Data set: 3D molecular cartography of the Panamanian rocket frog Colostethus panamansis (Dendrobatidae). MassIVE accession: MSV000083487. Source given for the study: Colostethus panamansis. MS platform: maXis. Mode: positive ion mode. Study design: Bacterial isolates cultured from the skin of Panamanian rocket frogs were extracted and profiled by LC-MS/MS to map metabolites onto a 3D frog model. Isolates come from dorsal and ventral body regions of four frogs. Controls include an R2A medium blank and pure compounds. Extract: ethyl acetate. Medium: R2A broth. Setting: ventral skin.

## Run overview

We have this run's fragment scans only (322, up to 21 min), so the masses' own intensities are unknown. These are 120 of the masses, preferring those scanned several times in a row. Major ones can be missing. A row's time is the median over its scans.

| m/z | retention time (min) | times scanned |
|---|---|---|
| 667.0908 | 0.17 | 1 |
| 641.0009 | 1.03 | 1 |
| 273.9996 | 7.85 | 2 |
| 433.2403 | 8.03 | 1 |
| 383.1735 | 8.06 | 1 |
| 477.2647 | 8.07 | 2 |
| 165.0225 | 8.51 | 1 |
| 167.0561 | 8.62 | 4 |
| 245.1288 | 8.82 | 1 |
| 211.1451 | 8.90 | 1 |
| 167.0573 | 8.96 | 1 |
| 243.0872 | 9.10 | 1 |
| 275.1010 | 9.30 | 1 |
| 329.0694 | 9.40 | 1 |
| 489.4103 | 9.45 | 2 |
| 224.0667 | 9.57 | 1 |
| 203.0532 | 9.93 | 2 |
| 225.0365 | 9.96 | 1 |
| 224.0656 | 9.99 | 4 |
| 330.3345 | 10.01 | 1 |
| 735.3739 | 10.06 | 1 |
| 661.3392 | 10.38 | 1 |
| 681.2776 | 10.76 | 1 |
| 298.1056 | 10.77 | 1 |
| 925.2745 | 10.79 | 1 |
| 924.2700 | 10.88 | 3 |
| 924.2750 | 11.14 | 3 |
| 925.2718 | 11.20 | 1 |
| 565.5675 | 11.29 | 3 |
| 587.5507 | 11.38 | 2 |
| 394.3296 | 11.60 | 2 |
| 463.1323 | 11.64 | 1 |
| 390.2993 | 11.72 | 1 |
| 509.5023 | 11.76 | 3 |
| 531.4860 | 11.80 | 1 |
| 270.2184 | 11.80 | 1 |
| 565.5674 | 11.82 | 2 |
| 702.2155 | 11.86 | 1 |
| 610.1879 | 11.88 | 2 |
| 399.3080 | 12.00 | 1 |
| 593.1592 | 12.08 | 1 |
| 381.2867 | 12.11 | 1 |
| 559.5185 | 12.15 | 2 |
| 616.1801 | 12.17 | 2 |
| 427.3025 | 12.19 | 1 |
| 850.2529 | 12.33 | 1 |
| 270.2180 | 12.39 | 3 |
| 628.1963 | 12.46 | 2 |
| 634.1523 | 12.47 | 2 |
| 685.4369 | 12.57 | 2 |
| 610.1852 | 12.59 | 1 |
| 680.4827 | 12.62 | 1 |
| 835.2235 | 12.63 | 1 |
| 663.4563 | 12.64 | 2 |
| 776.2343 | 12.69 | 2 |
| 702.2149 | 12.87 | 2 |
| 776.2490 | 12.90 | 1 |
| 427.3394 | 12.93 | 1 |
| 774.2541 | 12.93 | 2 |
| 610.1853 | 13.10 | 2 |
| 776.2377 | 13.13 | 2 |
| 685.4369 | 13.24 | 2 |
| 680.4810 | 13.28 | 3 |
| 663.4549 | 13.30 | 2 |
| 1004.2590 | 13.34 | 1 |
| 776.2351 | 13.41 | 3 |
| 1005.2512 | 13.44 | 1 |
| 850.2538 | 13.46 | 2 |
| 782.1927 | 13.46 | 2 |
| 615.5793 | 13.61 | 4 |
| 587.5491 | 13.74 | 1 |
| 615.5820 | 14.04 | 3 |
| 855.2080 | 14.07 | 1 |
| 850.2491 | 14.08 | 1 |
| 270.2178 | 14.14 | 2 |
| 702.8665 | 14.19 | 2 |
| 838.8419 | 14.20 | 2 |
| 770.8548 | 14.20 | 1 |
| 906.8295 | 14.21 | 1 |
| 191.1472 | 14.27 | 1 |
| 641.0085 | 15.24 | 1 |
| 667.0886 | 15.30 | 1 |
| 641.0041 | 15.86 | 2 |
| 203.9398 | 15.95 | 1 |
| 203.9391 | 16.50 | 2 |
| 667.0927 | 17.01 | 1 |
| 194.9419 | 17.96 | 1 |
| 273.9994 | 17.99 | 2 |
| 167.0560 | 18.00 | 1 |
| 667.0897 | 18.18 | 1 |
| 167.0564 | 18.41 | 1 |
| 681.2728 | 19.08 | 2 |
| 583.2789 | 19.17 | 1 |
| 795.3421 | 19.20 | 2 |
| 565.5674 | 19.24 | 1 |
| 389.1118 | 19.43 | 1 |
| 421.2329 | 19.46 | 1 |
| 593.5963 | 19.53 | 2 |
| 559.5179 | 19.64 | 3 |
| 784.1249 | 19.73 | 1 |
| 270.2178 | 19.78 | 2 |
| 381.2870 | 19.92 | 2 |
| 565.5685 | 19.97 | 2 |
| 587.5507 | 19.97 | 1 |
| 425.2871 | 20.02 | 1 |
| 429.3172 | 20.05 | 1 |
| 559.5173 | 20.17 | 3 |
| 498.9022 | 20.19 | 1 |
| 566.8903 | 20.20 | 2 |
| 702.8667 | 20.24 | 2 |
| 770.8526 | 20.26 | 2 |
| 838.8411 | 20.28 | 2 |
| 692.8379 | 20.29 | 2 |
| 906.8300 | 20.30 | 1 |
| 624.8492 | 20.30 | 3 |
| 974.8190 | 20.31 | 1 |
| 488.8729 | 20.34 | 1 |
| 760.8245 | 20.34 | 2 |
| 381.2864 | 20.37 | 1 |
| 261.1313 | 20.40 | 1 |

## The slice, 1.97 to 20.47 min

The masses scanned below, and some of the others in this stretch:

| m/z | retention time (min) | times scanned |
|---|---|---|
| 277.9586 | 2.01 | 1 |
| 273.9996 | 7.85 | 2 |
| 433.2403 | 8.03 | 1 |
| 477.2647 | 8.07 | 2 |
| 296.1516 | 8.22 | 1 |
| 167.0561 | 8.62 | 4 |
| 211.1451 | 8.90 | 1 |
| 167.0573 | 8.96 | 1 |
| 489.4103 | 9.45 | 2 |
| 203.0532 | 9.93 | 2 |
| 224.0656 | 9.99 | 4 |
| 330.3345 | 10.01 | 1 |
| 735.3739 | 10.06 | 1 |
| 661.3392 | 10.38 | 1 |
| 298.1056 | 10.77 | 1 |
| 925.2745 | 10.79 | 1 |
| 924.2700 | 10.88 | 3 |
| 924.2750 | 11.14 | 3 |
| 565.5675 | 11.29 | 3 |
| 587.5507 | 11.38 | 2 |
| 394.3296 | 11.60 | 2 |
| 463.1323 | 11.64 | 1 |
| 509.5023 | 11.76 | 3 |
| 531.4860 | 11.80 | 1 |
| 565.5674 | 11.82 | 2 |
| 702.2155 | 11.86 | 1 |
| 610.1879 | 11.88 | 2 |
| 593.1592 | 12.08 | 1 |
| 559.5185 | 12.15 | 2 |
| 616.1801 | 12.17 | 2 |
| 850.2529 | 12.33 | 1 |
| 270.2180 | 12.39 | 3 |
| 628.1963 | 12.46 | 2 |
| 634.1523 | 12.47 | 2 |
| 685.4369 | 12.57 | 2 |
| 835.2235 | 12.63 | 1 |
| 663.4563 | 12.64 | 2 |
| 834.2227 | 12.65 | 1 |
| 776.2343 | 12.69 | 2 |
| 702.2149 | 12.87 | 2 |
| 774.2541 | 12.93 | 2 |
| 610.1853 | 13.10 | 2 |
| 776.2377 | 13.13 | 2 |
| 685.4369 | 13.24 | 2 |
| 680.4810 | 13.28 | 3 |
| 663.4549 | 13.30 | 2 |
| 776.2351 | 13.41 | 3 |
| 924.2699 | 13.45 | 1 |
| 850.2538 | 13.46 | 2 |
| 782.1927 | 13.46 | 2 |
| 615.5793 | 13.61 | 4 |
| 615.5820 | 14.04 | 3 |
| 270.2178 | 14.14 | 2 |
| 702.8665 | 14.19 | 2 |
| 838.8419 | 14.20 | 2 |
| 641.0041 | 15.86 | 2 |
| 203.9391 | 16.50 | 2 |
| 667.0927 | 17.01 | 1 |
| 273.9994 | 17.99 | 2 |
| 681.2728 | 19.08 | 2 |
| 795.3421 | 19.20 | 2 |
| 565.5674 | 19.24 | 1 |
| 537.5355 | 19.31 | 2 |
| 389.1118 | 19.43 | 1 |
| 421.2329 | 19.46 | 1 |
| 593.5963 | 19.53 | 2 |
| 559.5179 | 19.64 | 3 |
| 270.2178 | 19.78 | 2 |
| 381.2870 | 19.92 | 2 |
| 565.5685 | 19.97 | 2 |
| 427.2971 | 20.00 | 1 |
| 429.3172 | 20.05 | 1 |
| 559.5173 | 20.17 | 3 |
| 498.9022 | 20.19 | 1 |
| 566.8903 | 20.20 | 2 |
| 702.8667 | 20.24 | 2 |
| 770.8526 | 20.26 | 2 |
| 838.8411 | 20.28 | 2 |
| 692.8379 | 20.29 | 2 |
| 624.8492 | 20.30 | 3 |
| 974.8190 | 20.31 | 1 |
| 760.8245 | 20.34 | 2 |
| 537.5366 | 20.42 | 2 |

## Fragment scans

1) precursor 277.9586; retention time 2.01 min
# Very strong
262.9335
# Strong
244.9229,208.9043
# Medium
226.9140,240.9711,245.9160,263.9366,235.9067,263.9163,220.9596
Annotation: Likely inorganic or metal-containing ion.

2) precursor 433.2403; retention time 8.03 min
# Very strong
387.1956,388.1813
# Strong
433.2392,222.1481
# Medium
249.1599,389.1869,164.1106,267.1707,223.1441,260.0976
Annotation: Precursor loses C2H7N to 388.1813, C2H6O to 387.1956. No formula scored well. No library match.

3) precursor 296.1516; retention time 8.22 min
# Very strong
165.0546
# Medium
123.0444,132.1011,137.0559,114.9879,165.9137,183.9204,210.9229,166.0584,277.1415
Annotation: Assigned ions: 165.0546 C9H9O3+, 132.1011 C6H14NO2+, 123.0444 C7H7O2+. Likely formula C15H21NO5 ([M+H]+, ion C15H22NO5+).

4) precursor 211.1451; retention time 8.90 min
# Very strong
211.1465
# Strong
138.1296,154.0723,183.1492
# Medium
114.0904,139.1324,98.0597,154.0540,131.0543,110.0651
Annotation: Precursor loses CO to 183.1492. Assigned product ions: 183.1492 C10H19N2O+, 138.1296 C9H16N+, 114.0904 C6H12NO+. Tentatively Cyclo(proline-leucine), CC(C)CC1NC(=O)C2CCCN2C1=O or a related isomer (C11H18N2O2, [M+H]+). Class: Carboxylic acids and derivatives.

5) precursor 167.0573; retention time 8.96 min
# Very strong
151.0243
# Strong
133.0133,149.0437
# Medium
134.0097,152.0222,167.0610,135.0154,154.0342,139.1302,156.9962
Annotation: Ion formula probably C5H11O6+. This scan alone may not settle the call.

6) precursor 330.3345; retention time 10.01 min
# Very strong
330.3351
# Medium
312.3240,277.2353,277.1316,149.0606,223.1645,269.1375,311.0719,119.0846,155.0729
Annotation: Precursor loses H2O to 312.3240. Ion formula probably C20H44NO2+. This scan alone may not settle the call.

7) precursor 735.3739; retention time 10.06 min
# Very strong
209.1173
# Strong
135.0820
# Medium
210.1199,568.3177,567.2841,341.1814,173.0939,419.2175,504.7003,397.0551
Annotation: Likely formula C42H54O11 ([M+H]+, ion C42H55O11+). This scan alone may not settle the call.
Ranked candidates for C42H54O11 [M+H]+:
0.14 CC(C)(c1ccc(OCC(O)CO)cc1)c1ccc(OCC(O)COCC(O)COc2ccc(C(C)(C)c3ccc(OCC(O)CO)cc3)cc2)cc1 (in silico)
0.09 CC(C)(c1ccc(OCC(O)CO)cc1)c1ccc(OCC(O)COC(CO)COc2ccc(C(C)(C)c3ccc(OCC(O)CO)cc3)cc2)cc1
0.77 other

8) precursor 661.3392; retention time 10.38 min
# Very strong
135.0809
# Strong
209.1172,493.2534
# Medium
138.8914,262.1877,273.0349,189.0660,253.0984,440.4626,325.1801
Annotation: Ion formula probably C39H49O9+.
Ranked candidates for C39H48O9 [M+H]+:
0.43 CC(C)(c1ccc(OCC(O)CO)cc1)c1ccc(OCC(O)COc2ccc(C(C)(C)c3ccc(OCC(O)CO)cc3)cc2)cc1
0.06 COC(O)COc1ccc(C(C)(C)c2ccc(OCC(O)COc3ccc(C(C)(C)c4ccc(OCC(O)OC)cc4)cc3)cc2)cc1
0.51 other

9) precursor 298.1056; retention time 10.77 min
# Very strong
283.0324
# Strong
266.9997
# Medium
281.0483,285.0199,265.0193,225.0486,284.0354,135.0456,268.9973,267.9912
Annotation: No formula scored well. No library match.

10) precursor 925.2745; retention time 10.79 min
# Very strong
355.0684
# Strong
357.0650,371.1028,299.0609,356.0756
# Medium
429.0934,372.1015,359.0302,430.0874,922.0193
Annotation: Likely siloxane background ion.

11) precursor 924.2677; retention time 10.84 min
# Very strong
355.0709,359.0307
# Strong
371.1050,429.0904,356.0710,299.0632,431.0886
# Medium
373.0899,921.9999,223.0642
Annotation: Likely siloxane background ion. This scan alone may not settle the call.

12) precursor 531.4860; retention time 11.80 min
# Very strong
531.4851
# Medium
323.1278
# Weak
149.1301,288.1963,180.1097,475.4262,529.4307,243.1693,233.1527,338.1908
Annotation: Precursor loses C4H8 to 475.4262. Ion formula C32H64N2NaO2+; adduct and structure open. This ion alone may not settle the call.

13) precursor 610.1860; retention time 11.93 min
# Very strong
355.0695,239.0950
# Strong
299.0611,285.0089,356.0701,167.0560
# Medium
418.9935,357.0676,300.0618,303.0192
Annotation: Likely siloxane background ion.

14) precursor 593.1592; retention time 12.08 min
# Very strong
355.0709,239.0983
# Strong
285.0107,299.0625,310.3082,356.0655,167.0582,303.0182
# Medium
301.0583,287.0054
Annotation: Likely siloxane background ion.

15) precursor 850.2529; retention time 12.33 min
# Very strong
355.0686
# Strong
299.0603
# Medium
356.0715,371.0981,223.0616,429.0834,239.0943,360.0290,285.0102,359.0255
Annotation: Likely siloxane background ion.

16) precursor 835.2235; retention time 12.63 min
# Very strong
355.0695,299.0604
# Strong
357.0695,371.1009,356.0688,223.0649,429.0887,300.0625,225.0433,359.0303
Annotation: Likely siloxane background ion.

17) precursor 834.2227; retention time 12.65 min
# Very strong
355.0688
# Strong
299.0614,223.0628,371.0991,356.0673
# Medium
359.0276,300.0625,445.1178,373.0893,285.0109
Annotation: Likely siloxane background ion.

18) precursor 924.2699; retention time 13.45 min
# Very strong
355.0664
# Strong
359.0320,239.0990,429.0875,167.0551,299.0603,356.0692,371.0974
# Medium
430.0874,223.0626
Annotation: Likely siloxane background ion.

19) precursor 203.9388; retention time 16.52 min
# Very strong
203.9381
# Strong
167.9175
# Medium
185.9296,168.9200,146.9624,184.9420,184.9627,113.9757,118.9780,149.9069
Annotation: Precursor loses H2O to 185.9296, 2 H2O to 167.9175, 3 H2O to 149.9069. No formula scored well. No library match.

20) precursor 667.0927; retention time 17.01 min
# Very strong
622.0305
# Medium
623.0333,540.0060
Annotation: Precursor loses C2H7N to 622.0305. No formula scored well. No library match.

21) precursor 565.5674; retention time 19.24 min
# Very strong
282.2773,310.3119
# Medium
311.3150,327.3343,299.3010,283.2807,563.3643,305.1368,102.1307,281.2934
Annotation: Assigned product ions: 310.3119 C20H40NO+, 282.2773 C18H36NO+. Ion formula probably C36H73N2O2+.
Ranked candidates for C36H72N2O2 [M+H]+:
0.21 N-[2-(hexadecanoylamino)ethyl]octadecanamide, CCCCCCCCCCCCCCCCCC(=O)NCCNC(=O)CCCCCCCCCCCCCCC
0.06 N-[4-(hexadecanoylamino)butyl]hexadecanamide, CCCCCCCCCCCCCCCC(=O)NCCCCNC(=O)CCCCCCCCCCCCCCC
0.73 other

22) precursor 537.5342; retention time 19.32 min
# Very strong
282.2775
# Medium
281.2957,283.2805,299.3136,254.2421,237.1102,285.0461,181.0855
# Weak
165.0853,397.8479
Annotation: Assigned ions: 282.2775 C18H36NO+, 281.2957 C18H37N2+. Ion formula probably C34H69N2O2+.
Ranked candidates for C34H68N2O2 [M+H]+:
0.38 N-[2-(hexadecanoylamino)ethyl]hexadecanamide, CCCCCCCCCCCCCCCC(=O)NCCNC(=O)CCCCCCCCCCCCCCC
0.62 other

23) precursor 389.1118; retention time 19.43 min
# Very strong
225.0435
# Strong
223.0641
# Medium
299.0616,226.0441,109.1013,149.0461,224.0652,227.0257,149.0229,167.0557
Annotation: Likely siloxane background ion.

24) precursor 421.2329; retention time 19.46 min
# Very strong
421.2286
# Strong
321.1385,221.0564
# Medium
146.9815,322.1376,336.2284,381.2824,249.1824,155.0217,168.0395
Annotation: Ion formula C18H39NaO7P+; adduct and structure open.

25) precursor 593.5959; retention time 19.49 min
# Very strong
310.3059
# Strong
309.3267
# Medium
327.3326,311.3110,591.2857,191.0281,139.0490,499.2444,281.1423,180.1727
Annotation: Peaks explained: 309.3267 C20H41N2+, 180.1727 C12H22N+. Ion formula probably C38H77N2O2+. Much of the strong signal is not assigned to this ion.

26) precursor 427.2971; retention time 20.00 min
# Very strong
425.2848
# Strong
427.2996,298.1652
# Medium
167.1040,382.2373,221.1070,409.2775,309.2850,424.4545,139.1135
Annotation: Precursor loses C2H7N to 382.2373. By mass alone: 139.1135 C9H15O+. No formula scored well. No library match.

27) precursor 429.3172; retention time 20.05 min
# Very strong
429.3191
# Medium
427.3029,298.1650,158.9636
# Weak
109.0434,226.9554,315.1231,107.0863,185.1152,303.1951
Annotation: By mass alone: 107.0863 C8H11+. No formula scored well. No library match.

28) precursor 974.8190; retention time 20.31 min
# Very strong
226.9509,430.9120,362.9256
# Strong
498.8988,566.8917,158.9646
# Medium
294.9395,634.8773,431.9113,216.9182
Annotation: Likely salt cluster ion.

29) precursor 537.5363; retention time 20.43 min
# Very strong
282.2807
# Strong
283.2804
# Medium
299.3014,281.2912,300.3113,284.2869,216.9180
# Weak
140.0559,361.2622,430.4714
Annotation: Tentatively N-[2-(hexadecanoylamino)ethyl]hexadecanamide, CCCCCCCCCCCCCCCC(=O)NCCNC(=O)CCCCCCCCCCCCCCC or a related isomer (C34H68N2O2, [M+H]+). Class: Fatty Acyls. This scan alone may not settle the call.

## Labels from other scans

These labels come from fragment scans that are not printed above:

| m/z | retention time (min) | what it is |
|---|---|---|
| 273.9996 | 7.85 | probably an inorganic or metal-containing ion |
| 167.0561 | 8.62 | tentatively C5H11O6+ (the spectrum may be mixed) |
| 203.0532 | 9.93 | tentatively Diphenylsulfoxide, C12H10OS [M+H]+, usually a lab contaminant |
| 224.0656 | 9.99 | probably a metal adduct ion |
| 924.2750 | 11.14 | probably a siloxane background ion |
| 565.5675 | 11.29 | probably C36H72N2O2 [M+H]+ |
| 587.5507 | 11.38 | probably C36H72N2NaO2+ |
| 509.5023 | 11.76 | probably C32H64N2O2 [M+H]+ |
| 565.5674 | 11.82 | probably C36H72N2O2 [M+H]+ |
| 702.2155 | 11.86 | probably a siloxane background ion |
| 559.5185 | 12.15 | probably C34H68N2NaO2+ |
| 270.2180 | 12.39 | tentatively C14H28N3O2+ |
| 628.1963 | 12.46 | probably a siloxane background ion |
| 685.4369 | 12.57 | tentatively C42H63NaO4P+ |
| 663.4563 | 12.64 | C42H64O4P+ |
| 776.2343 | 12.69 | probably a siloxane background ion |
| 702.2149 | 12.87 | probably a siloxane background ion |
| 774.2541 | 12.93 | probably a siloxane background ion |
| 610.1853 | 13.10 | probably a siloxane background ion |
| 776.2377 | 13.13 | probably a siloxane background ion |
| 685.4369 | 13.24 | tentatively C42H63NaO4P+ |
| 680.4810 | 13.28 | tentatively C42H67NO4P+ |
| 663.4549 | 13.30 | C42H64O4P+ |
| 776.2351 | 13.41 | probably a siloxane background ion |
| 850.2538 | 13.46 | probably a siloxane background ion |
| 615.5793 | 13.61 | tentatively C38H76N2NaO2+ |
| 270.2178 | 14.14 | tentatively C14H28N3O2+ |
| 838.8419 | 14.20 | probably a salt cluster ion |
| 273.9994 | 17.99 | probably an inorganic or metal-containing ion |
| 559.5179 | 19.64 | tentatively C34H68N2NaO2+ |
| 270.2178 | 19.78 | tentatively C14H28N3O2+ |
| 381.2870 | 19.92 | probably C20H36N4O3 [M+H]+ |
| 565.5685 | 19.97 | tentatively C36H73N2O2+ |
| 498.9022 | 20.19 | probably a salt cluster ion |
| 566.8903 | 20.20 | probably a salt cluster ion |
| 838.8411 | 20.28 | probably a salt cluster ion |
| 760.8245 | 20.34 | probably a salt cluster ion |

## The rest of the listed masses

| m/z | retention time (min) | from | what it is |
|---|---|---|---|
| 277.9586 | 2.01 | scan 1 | probably an inorganic or metal-containing ion |
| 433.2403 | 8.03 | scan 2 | no label |
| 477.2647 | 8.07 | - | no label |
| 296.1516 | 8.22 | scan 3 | probably C15H21NO5 [M+H]+ |
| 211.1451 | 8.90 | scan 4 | tentatively Cyclo(proline-leucine) or an isomer, C11H18N2O2 [M+H]+ |
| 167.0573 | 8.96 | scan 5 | tentatively C5H11O6+ |
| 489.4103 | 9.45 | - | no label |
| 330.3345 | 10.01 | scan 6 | tentatively C20H44NO2+ |
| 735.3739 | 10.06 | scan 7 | probably C42H54O11 [M+H]+ |
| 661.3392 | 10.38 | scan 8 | tentatively C39H49O9+ |
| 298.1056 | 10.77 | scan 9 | no label |
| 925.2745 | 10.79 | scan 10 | probably a siloxane background ion |
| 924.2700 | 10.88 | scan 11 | probably a siloxane background ion |
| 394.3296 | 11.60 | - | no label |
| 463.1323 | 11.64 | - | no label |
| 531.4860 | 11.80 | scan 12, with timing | probably [M+Na]+ of the molecule that gives 509.5023 (C32H64N2O2) |
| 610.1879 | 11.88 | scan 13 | probably a siloxane background ion |
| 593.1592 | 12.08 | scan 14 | probably a siloxane background ion |
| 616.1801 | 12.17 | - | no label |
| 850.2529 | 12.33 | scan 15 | probably a siloxane background ion |
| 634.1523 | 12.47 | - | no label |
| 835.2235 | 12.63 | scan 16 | probably a siloxane background ion |
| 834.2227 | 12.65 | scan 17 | probably a siloxane background ion |
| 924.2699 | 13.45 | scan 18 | probably a siloxane background ion |
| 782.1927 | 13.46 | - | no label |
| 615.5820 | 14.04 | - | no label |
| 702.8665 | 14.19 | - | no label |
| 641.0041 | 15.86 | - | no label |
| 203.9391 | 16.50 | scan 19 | no label |
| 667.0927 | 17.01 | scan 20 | no label |
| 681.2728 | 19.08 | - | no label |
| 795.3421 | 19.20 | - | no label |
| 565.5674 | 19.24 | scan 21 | tentatively C36H73N2O2+ |
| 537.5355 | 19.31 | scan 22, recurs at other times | tentatively C34H69N2O2+ (perhaps background, or a peak's tail) |
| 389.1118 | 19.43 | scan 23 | probably a siloxane background ion |
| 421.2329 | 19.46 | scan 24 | probably C18H39NaO7P+ |
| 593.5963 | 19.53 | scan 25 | tentatively C38H77N2O2+ (the spectrum may be mixed) |
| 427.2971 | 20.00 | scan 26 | no label |
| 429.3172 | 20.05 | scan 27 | no label |
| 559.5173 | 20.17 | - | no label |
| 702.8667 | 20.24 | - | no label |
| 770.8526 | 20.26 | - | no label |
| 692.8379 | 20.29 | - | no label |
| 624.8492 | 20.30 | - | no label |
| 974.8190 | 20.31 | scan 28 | probably a salt cluster ion |
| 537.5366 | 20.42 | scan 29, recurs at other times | tentatively N-[2-(hexadecanoylamino)ethyl]hexadecanamide or an isomer, C34H68N2O2 [M+H]+, usually a lab contaminant (perhaps background, or a peak's tail) |

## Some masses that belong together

- At 11.76 min, 2 masses probably come from one molecule, C32H64N2O2: 509.5023 [M+H]+ and 531.4860 [M+Na]+.